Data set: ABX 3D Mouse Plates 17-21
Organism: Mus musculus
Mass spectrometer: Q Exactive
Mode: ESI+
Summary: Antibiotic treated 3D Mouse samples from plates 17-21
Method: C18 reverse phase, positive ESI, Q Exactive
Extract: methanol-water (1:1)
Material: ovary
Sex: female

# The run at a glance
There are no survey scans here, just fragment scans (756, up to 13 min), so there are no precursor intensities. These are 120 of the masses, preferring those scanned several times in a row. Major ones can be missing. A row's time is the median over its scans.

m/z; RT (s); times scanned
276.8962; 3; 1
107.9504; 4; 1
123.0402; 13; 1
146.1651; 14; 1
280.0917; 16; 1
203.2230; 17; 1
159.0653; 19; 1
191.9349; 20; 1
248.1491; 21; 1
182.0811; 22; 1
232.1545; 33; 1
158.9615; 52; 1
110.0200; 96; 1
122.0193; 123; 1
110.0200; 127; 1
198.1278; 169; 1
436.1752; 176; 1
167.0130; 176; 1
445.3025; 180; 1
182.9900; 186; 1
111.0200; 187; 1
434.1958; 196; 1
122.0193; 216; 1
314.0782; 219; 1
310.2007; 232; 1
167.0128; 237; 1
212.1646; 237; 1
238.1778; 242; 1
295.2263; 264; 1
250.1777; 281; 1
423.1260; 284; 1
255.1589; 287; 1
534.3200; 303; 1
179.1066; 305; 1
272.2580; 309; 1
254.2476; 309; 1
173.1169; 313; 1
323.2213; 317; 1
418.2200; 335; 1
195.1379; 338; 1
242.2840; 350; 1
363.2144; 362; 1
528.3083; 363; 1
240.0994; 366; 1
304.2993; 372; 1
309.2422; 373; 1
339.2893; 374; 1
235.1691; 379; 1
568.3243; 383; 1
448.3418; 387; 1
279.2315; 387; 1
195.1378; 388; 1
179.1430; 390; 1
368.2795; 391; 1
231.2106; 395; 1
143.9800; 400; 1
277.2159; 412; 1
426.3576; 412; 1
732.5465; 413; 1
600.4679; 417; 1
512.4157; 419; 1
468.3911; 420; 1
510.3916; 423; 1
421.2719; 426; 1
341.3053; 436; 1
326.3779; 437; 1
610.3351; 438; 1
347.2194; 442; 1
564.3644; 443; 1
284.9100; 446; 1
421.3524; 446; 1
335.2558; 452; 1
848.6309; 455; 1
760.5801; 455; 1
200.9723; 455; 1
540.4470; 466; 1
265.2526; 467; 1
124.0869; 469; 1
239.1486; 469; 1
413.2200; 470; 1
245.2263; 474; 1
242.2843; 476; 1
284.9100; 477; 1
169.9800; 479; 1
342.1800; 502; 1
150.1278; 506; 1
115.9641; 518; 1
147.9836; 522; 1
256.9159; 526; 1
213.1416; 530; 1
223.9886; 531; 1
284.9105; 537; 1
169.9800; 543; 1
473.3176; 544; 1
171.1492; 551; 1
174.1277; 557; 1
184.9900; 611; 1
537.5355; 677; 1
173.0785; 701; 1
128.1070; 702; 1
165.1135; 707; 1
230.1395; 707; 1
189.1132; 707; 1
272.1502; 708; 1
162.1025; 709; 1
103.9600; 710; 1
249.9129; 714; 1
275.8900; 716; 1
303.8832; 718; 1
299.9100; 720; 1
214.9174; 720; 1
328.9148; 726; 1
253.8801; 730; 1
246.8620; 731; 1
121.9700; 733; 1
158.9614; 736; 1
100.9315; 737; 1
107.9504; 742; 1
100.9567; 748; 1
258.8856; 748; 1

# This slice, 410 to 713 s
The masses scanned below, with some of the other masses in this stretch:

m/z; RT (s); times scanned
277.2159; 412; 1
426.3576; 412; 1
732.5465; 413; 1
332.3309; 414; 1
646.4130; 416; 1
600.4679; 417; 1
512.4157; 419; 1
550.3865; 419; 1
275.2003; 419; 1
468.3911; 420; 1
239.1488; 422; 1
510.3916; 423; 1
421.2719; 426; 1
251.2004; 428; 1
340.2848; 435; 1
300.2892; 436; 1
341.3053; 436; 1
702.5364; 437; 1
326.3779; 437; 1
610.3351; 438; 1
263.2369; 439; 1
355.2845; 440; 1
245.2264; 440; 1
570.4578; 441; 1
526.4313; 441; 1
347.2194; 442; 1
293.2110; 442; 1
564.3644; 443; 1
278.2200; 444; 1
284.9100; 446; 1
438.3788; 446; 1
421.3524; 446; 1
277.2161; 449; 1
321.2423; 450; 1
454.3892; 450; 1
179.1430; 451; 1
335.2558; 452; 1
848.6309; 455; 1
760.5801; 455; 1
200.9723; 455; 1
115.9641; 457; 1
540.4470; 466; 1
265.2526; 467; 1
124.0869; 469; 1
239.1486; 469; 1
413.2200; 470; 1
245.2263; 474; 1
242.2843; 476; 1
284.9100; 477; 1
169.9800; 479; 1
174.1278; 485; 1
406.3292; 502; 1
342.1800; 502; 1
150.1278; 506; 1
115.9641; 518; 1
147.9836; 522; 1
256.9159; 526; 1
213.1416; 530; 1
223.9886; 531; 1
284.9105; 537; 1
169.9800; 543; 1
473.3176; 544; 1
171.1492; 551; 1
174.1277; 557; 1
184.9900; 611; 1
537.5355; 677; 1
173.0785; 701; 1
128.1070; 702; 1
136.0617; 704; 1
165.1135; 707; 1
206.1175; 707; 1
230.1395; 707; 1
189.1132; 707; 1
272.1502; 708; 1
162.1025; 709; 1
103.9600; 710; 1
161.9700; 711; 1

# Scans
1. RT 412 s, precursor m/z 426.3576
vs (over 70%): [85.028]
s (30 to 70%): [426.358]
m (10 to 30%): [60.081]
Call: Ion formula C25H48NO4+; adduct and structure open. Likely class: Fatty Acyls.
Peak formulas, by exact mass: m/z 60.081 C3H10N+ | m/z 85.028 C4H5O2+ | m/z 426.358 C25H48NO4+ (precursor)

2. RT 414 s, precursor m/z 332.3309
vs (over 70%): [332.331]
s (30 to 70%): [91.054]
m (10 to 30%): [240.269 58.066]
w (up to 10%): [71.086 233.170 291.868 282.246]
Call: Ion formula C23H42N+; adduct and structure open. Likely class: Benzene and substituted derivatives.
Peak formulas, by exact mass: m/z 58.066 C3H8N+ | m/z 91.054 C7H7+ | m/z 240.269 C16H34N+ (C7H8 lost) | m/z 332.331 C23H42N+ (precursor)

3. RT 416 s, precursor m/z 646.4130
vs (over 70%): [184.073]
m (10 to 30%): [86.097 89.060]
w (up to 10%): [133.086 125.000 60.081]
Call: Candidate ion formulas, none certain: C31H61NNaO11+ 0.46. Low-mass fragments fit 133.086 C6H13O3+, 89.060 C4H9O2+, 86.097 C5H12N+.

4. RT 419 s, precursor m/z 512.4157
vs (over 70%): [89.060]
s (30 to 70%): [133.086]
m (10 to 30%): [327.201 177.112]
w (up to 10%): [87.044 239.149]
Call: Ion C26H58NO8+, likely [M+NH4]+ of C26H54O8; structure open. Likely class: Organooxygen compounds.
Peak formulas, by exact mass: m/z 89.060 C4H9O2+ | m/z 133.086 C6H13O3+ | m/z 177.112 C8H17O4+ | m/z 327.201 C14H31O8+

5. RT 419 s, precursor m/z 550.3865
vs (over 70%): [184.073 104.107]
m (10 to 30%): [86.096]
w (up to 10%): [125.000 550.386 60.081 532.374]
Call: lysophosphatidylcholine; LPC 20:1; C28H56NO7P; [M+H]+.
Peak formulas, by exact mass: m/z 60.081 C3H10N+ | m/z 86.096 C5H12N+ | m/z 104.107 C5H14NO+ | m/z 125.000 C2H6O4P+ | m/z 184.073 C5H15NO4P+ | m/z 550.386 C28H57NO7P+ (precursor)

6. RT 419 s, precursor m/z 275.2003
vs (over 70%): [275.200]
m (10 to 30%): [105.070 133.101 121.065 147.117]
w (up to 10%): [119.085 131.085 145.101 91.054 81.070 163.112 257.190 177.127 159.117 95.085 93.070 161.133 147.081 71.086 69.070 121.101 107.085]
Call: Ion formula C18H27O2+; adduct and structure open. Likely class: Fatty Acyls.
Peak formulas, by exact mass: m/z 69.070 C5H9+ | m/z 71.086 C5H11+ | m/z 81.070 C6H9+ | m/z 91.054 C7H7+ | m/z 93.070 C7H9+ | m/z 95.085 C7H11+ | m/z 105.070 C8H9+ | m/z 107.085 C8H11+ | m/z 119.085 C9H11+ | m/z 121.065 C8H9O+ | m/z 121.101 C9H13+ | m/z 131.085 C10H11+ | m/z 133.101 C10H13+ | m/z 145.101 C11H13+ | m/z 147.081 C10H11O+ | m/z 147.117 C11H15+ | m/z 159.117 C12H15+ | m/z 161.133 C12H17+ | m/z 163.112 C11H15O+ | m/z 177.127 C12H17O+ (C6H10O lost) | m/z 257.190 C18H25O+ (H2O lost) | m/z 275.200 C18H27O2+ (precursor)

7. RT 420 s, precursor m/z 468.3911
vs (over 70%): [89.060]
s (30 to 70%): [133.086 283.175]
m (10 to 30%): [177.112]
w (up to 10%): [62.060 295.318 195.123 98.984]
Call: Ion C24H54NO7+, likely [M+NH4]+ of C24H50O7; structure open. Likely class: Organooxygen compounds.
Candidates for C24H50O7 [M+NH4]+, with the chance of each: Hexaethylene glycol monododecyl ether, CCCCCCCCCCCCOCCOCCOCCOCCOCCOCCO, p=0.15 | CCCCCCCCCCC(C)OCCOCCOCCOCCOCCOCCO (in silico), p=0.05 | CCCCCCCC(CCCC)OCCOCCOCCOCCOCCOCCO, p=0.04 | other, p=0.76
Peak formulas, by exact mass: m/z 283.175 C12H27O7+

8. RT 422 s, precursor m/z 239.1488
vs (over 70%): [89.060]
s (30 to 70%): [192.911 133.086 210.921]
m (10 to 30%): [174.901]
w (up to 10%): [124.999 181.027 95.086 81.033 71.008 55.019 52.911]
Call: Ion formula C10H23O6+; adduct and structure open. Likely class: Organooxygen compounds. Possibly formed in the source.
Peak formulas, by exact mass: m/z 55.019 C3H3O+ | m/z 81.033 C5H5O+ | m/z 89.060 C4H9O2+ | m/z 95.086 C7H11+ | m/z 133.086 C6H13O3+

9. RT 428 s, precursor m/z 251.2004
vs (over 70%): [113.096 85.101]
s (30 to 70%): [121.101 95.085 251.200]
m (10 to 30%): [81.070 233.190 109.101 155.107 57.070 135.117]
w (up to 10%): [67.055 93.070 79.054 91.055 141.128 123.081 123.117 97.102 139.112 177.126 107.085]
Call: Ion formula C16H27O2+; adduct and structure open.
Peak formulas, by exact mass: m/z 57.070 C4H9+ | m/z 67.055 C5H7+ | m/z 79.054 C6H7+ | m/z 81.070 C6H9+ | m/z 85.101 C6H13+ | m/z 91.055 C7H7+ | m/z 93.070 C7H9+ | m/z 95.085 C7H11+ | m/z 97.102 C7H13+ | m/z 107.085 C8H11+ | m/z 109.101 C8H13+ | m/z 113.096 C7H13O+ | m/z 121.101 C9H13+ | m/z 123.081 C8H11O+ | m/z 123.117 C9H15+ | m/z 135.117 C10H15+ | m/z 139.112 C9H15O+ | m/z 141.128 C9H17O+ | m/z 155.107 C9H15O2+ (C7H12 lost) | m/z 233.190 C16H25O+ (H2O lost) | m/z 251.200 C16H27O2+ (precursor)

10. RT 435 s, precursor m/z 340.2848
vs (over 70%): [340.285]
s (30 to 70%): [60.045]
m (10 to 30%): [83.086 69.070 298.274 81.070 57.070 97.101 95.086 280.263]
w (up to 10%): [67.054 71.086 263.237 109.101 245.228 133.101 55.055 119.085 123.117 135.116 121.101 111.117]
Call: Ion C20H38NO3+, likely [M+H]+ of C20H37NO3; structure open. Likely class: Fatty Acyls.
Peak formulas, by exact mass: m/z 55.055 C4H7+ | m/z 57.070 C4H9+ | m/z 60.045 C2H6NO+ | m/z 67.054 C5H7+ | m/z 69.070 C5H9+ | m/z 71.086 C5H11+ | m/z 81.070 C6H9+ | m/z 83.086 C6H11+ | m/z 95.086 C7H11+ | m/z 97.101 C7H13+ | m/z 109.101 C8H13+ | m/z 111.117 C8H15+ | m/z 119.085 C9H11+ | m/z 121.101 C9H13+ | m/z 123.117 C9H15+ | m/z 133.101 C10H13+ | m/z 135.116 C10H15+ | m/z 263.237 C18H31O+ (C2H7NO2 lost) | m/z 280.263 C18H34NO+ (C2H4O2 lost) | m/z 298.274 C18H36NO2+ (C2H2O lost) | m/z 340.285 C20H38NO3+ (precursor)

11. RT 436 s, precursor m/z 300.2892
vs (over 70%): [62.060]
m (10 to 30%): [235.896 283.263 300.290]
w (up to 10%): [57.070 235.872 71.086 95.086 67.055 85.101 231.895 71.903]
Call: [M+H]+ of Palmitoylethanolamide (C18H37NO2); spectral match. CCCCCCCCCCCCCCCC(=O)NCCO In shorthand, NAE 16:0. Chain isomers are possible. Compound class: Carboximidic acids and derivatives.
Peak formulas, by exact mass: m/z 57.070 C4H9+ | m/z 62.060 C2H8NO+ | m/z 67.055 C5H7+ | m/z 71.086 C5H11+ | m/z 85.101 C6H13+ | m/z 95.086 C7H11+ | m/z 283.263 C18H35O2+ (NH3 lost) | m/z 300.290 C18H38NO2+ (precursor)

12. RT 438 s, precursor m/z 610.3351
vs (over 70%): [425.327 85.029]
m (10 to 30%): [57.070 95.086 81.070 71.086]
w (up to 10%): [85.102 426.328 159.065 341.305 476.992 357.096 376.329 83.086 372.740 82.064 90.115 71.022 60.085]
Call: Ion formula C28H53NO11P+; adduct and structure open. Likely class: Glycerophospholipids.
Peak formulas, by exact mass: m/z 57.070 C4H9+ | m/z 71.086 C5H11+ | m/z 81.070 C6H9+ | m/z 83.086 C6H11+ | m/z 85.029 C4H5O2+ | m/z 85.102 C6H13+ | m/z 95.086 C7H11+ | m/z 159.065 C7H11O4+ | m/z 341.305 C21H41O3+ | m/z 357.096 C12H22O10P+ | m/z 425.327 C25H45O5+

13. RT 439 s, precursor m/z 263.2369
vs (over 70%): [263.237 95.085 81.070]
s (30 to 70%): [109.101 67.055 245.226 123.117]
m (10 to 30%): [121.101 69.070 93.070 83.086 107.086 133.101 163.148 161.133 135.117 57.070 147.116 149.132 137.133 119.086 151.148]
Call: Ion formula C18H31O+; adduct and structure open. Likely class: Fatty Acyls.
Peak formulas, by exact mass: m/z 57.070 C4H9+ | m/z 67.055 C5H7+ | m/z 69.070 C5H9+ | m/z 81.070 C6H9+ | m/z 83.086 C6H11+ | m/z 93.070 C7H9+ | m/z 95.085 C7H11+ | m/z 107.086 C8H11+ | m/z 109.101 C8H13+ | m/z 119.086 C9H11+ | m/z 121.101 C9H13+ | m/z 123.117 C9H15+ | m/z 133.101 C10H13+ | m/z 135.117 C10H15+ | m/z 137.133 C10H17+ | m/z 147.116 C11H15+ | m/z 149.132 C11H17+ | m/z 151.148 C11H19+ | m/z 161.133 C12H17+ | m/z 163.148 C12H19+ | m/z 245.226 C18H29+ (H2O lost) | m/z 263.237 C18H31O+ (precursor)

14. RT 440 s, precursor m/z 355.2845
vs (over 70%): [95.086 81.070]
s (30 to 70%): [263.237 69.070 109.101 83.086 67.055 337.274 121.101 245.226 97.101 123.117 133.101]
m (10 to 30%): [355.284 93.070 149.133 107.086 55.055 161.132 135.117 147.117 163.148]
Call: Ion formula C21H39O4+; adduct and structure open.
Peak formulas, by exact mass: m/z 55.055 C4H7+ | m/z 67.055 C5H7+ | m/z 69.070 C5H9+ | m/z 81.070 C6H9+ | m/z 83.086 C6H11+ | m/z 93.070 C7H9+ | m/z 95.086 C7H11+ | m/z 97.101 C7H13+ | m/z 107.086 C8H11+ | m/z 109.101 C8H13+ | m/z 121.101 C9H13+ | m/z 123.117 C9H15+ | m/z 133.101 C10H13+ | m/z 135.117 C10H15+ | m/z 147.117 C11H15+ | m/z 149.133 C11H17+ | m/z 161.132 C12H17+ | m/z 163.148 C12H19+ | m/z 245.226 C18H29+ | m/z 263.237 C18H31O+ (C3H8O3 lost) | m/z 337.274 C21H37O3+ (H2O lost) | m/z 355.284 C21H39O4+ (precursor)

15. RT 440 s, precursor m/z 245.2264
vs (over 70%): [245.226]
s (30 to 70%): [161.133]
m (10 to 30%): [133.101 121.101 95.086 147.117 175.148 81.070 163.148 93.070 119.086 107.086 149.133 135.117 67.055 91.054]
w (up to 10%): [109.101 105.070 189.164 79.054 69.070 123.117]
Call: Ion formula C18H29+; adduct and structure open.
Peak formulas, by exact mass: m/z 67.055 C5H7+ | m/z 69.070 C5H9+ | m/z 79.054 C6H7+ | m/z 81.070 C6H9+ | m/z 91.054 C7H7+ | m/z 93.070 C7H9+ | m/z 95.086 C7H11+ | m/z 105.070 C8H9+ | m/z 107.086 C8H11+ | m/z 109.101 C8H13+ | m/z 119.086 C9H11+ | m/z 121.101 C9H13+ | m/z 123.117 C9H15+ | m/z 133.101 C10H13+ | m/z 135.117 C10H15+ | m/z 147.117 C11H15+ (C7H14 lost) | m/z 149.133 C11H17+ (C7H12 lost) | m/z 161.133 C12H17+ (C6H12 lost) | m/z 163.148 C12H19+ (C6H10 lost) | m/z 175.148 C13H19+ (C5H10 lost) | m/z 189.164 C14H21+ (C4H8 lost) | m/z 245.226 C18H29+ (precursor)

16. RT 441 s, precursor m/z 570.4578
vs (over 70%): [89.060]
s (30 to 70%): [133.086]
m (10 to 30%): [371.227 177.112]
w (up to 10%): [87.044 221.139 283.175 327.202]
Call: Ion C29H64NO9+, likely [M+NH4]+ of C29H60O9; structure open. Likely class: Organooxygen compounds.
Candidates for C29H60O9 [M+NH4]+, with the chance of each: CCCCCCCCCCCC(C)OCCOCCOCCOCCOCCOCCOCCOCCO, p=0.26 | CCCCCCCCCCCCCOCCOCCOCCOCCOCCOCCOCCOCCO, p=0.14 | CCCCCCCCCCC(CC)OCCOCCOCCOCCOCCOCCOCCOCCO (in silico), p=0.04 | CCCCCCC(CCCCCC)OCCOCCOCCOCCOCCOCCOCCOCCO (in silico), p=0.03 | other, p=0.53
Peak formulas, by exact mass: m/z 89.060 C4H9O2+ | m/z 133.086 C6H13O3+ | m/z 177.112 C8H17O4+ | m/z 371.227 C16H35O9+

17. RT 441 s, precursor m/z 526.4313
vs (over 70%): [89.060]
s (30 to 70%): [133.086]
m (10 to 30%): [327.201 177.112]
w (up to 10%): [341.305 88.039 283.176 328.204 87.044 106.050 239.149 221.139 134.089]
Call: Ion C27H60NO8+, likely [M+NH4]+ of C27H56O8; structure open. Likely class: Organooxygen compounds.
Candidates for C27H56O8 [M+NH4]+, with the chance of each: CCCCCCCCCCCCCOCCOCCOCCOCCOCCOCCOCCO, p=0.19 | CCCCCCCCCCCC(C)OCCOCCOCCOCCOCCOCCOCCO (in silico), p=0.10 | other, p=0.71
Peak formulas, by exact mass: m/z 327.201 C14H31O8+

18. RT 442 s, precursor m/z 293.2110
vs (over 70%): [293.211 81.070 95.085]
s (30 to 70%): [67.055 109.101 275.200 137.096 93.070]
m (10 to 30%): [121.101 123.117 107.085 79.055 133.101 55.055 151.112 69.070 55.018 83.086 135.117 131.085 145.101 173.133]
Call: Ion formula C18H29O3+; adduct and structure open. Likely class: Fatty Acyls.
Peak formulas, by exact mass: m/z 55.018 C3H3O+ | m/z 55.055 C4H7+ | m/z 67.055 C5H7+ | m/z 69.070 C5H9+ | m/z 79.055 C6H7+ | m/z 81.070 C6H9+ | m/z 83.086 C6H11+ | m/z 93.070 C7H9+ | m/z 95.085 C7H11+ | m/z 107.085 C8H11+ | m/z 109.101 C8H13+ | m/z 121.101 C9H13+ | m/z 123.117 C9H15+ | m/z 131.085 C10H11+ | m/z 133.101 C10H13+ | m/z 135.117 C10H15+ | m/z 137.096 C9H13O+ | m/z 145.101 C11H13+ | m/z 151.112 C10H15O+ | m/z 173.133 C13H17+ | m/z 275.200 C18H27O2+ (H2O lost) | m/z 293.211 C18H29O3+ (precursor)

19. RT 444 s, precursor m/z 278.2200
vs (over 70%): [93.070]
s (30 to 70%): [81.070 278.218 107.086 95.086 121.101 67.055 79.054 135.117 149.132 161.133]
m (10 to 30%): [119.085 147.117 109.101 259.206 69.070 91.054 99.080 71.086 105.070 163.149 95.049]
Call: Low-mass fragments fit 109.101 C8H13+, 99.080 C6H11O+, 95.086 C7H11+, 81.070 C6H9+, 71.086 C5H11+, 69.070 C5H9+, 67.055 C5H7+.

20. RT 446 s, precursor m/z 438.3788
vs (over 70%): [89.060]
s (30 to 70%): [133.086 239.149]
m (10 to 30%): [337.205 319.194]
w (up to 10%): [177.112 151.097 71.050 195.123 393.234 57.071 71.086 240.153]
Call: Ion C23H52NO6+, likely [M+NH4]+ of C23H48O6; structure open. Likely class: Organooxygen compounds.
Candidates for C23H48O6 [M+NH4]+, with the chance of each: 2-[2-[2-[2-(2-tridecoxyethoxy)ethoxy]ethoxy]ethoxy]ethanol, CCCCCCCCCCCCCOCCOCCOCCOCCOCCO, p=0.14 | CCCCCCCCCCCC(C)OCCOCCOCCOCCOCCO (in silico), p=0.09 | CCCCCCCC(CCCCC)OCCOCCOCCOCCOCCO, p=0.03 | other, p=0.74
Peak formulas, by exact mass: m/z 57.071 C4H9+ | m/z 71.050 C4H7O+ | m/z 151.097 C6H15O4+ | m/z 195.123 C8H19O5+ | m/z 239.149 C10H23O6+

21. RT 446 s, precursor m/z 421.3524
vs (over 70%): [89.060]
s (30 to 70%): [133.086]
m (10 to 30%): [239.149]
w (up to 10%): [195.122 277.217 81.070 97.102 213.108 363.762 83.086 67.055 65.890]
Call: Elutes with scan 20, and together they fit one molecule, C23H48O6, as [M+NH4]+ there and [M+H]+ here. The ion is then C23H49O6+.
Candidates for C23H48O6 [M+H]+, with the chance of each: 2-[2-[2-[2-(2-tridecoxyethoxy)ethoxy]ethoxy]ethoxy]ethanol, CCCCCCCCCCCCCOCCOCCOCCOCCOCCO, p=0.16 | CCCCCCCCCCCC(C)OCCOCCOCCOCCOCCO (in silico), p=0.08 | other, p=0.76
Peak formulas, by exact mass: m/z 67.055 C5H7+ | m/z 81.070 C6H9+ | m/z 83.086 C6H11+ | m/z 97.102 C7H13+ | m/z 195.122 C8H19O5+ | m/z 239.149 C10H23O6+

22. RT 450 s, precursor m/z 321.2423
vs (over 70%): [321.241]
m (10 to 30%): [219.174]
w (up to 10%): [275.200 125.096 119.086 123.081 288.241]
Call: Ion formula C20H33O3+; adduct and structure open.
Candidates for C20H32O3 [M+H]+, with the chance of each: CC(C)=C1CCC(C)(OC(=O)C(C)(C)C)C2CCC(C)C2C1=O, p=0.10 | ethyl 3,7,11-trimethyl-11-prop-2-ynoxydodeca-2,4-dienoate, C#CCOC(C)(C)CCCC(C)CC=CC(C)=CC(=O)OCC, p=0.03 | C=C1CC23CC(C)(C)CC(OC(=O)C(C)(C)C)C2(C)CCC1O3, p=0.03 | other, p=0.84
Peak formulas, by exact mass: m/z 119.086 C9H11+ | m/z 123.081 C8H11O+ | m/z 125.096 C8H13O+ | m/z 219.174 C15H23O+ | m/z 275.200 C18H27O2+ (C2H6O lost) | m/z 321.241 C20H33O3+ (precursor)

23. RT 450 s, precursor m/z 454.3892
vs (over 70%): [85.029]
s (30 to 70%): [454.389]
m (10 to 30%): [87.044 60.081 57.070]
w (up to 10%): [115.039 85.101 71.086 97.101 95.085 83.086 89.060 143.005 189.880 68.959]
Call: Ion formula C27H52NO4+; adduct and structure open. Likely class: Fatty Acyls.
Peak formulas, by exact mass: m/z 57.070 C4H9+ | m/z 60.081 C3H10N+ | m/z 71.086 C5H11+ | m/z 85.029 C4H5O2+ | m/z 85.101 C6H13+ | m/z 87.044 C4H7O2+ | m/z 95.085 C7H11+ | m/z 97.101 C7H13+ | m/z 115.039 C5H7O3+ | m/z 454.389 C27H52NO4+ (precursor)

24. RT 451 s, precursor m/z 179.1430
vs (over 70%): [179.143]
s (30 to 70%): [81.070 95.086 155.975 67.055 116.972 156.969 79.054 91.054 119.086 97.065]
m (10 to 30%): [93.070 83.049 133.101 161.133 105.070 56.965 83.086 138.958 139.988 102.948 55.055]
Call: Ion formula C12H19O+; adduct and structure open.
Peak formulas, by exact mass: m/z 55.055 C4H7+ | m/z 67.055 C5H7+ | m/z 79.054 C6H7+ | m/z 81.070 C6H9+ (C6H10O lost) | m/z 83.049 C5H7O+ (C7H12 lost) | m/z 83.086 C6H11+ (C6H8O lost) | m/z 91.054 C7H7+ (C5H12O lost) | m/z 93.070 C7H9+ (C5H10O lost) | m/z 95.086 C7H11+ (C5H8O lost) | m/z 97.065 C6H9O+ (C6H10 lost) | m/z 105.070 C8H9+ (C4H10O lost) | m/z 119.086 C9H11+ (C3H8O lost) | m/z 133.101 C10H13+ (C2H6O lost) | m/z 161.133 C12H17+ (H2O lost) | m/z 179.143 C12H19O+ (precursor)

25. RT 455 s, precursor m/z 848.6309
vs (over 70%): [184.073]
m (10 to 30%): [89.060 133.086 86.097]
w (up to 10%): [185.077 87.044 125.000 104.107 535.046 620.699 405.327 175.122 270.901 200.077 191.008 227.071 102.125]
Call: Low-mass fragments fit 133.086 C6H13O3+, 89.060 C4H9O2+, 87.044 C4H7O2+, 86.097 C5H12N+. Commonly read as 133.086 (polyethylene glycol unit), 89.060 (polyethylene glycol unit), though other structures fit.

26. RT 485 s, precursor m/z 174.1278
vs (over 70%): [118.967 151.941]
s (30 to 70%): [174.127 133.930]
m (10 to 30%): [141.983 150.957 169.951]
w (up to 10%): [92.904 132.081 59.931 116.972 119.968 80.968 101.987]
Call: Ion formula probably C12H16N+. This spectrum alone may not be enough to confirm it. Some main peaks are unassigned, so the spectrum may be mixed.

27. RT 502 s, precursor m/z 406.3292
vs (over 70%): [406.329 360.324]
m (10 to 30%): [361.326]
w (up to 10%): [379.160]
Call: Ion formula C23H45NNaO3+; adduct and structure open.
Peak formulas, by exact mass: m/z 360.324 C22H43NNaO+ (CH2O2 lost) | m/z 406.329 C23H45NNaO3+ (precursor)

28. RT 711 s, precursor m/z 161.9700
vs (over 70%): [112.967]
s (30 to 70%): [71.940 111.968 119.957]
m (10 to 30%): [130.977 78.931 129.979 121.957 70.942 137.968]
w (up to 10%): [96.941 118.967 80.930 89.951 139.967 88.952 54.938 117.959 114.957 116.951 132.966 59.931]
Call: Reads as inorganic or metal-containing ion.

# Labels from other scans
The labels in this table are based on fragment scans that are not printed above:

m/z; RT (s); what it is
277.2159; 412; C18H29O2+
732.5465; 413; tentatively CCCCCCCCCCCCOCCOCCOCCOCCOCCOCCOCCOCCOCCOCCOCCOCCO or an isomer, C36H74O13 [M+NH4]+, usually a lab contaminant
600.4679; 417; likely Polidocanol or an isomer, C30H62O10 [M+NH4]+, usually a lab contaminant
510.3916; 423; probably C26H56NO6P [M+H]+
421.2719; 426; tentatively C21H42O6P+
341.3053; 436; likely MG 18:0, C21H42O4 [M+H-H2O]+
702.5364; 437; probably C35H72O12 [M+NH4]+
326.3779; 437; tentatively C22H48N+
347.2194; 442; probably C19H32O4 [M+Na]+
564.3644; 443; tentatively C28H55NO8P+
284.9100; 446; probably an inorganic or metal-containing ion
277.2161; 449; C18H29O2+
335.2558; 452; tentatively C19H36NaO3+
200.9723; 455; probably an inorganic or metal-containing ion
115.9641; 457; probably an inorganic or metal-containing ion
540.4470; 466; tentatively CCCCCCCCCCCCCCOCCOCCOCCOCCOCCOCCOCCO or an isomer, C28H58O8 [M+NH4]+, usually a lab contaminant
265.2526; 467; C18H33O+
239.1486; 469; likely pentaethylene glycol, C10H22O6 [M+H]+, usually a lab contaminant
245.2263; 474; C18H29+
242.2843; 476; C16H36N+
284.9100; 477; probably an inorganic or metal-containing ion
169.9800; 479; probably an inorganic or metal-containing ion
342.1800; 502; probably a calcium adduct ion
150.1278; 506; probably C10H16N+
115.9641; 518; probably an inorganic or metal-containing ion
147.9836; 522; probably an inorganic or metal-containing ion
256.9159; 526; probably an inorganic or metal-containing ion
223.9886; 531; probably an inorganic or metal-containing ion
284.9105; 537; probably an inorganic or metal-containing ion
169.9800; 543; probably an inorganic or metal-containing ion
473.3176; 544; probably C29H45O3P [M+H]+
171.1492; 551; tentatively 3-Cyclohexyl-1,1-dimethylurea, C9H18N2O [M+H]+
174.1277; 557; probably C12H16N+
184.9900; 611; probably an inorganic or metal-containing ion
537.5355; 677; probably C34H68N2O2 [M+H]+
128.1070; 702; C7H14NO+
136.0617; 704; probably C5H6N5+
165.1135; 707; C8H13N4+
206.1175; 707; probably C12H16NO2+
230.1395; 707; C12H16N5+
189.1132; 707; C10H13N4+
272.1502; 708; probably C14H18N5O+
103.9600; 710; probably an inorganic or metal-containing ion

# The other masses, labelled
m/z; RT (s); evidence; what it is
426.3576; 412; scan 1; C25H48NO4+
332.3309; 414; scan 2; C23H42N+
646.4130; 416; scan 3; unknown
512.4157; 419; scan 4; probably C26H54O8 [M+NH4]+, in a PEG-type series, so probably a contaminant
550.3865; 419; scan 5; LPC 20:1, C28H56NO7P [M+H]+
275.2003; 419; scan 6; C18H27O2+
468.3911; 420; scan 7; probably C24H50O7 [M+NH4]+, in a PEG-type series, so probably a contaminant
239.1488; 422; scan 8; C10H23O6+
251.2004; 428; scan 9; C16H27O2+
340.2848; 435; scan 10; probably C20H37NO3 [M+H]+
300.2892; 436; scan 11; putatively Palmitoylethanolamide or an isomer, C18H37NO2 [M+H]+
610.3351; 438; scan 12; C28H53NO11P+
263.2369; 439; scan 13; C18H31O+
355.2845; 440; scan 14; C21H39O4+
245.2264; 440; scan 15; C18H29+
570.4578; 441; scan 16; probably C29H60O9 [M+NH4]+
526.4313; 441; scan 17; probably C27H56O8 [M+NH4]+
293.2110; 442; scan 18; C18H29O3+
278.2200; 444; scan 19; unknown
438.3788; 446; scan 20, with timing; probably [M+NH4]+ of the molecule that gives 421.3524 (C23H48O6)
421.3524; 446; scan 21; probably C23H48O6 [M+H]+
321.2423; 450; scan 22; C20H33O3+
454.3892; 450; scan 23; C27H52NO4+
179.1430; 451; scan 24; C12H19O+
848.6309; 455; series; probably a PEG-type polymer or detergent, in a series 44.026 Da apart in neutral mass
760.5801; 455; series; probably a PEG-type polymer or detergent, in a series 44.026 Da apart in neutral mass
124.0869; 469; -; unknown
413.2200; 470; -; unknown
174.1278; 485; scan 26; tentatively C12H16N+ (the spectrum may be mixed)
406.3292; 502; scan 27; C23H45NNaO3+
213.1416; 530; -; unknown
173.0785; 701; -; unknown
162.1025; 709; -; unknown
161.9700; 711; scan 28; probably an inorganic or metal-containing ion

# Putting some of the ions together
- At 446 s, 2 masses probably come from one molecule, C23H48O6: 421.3524 [M+H]+ and 438.3788 [M+NH4]+.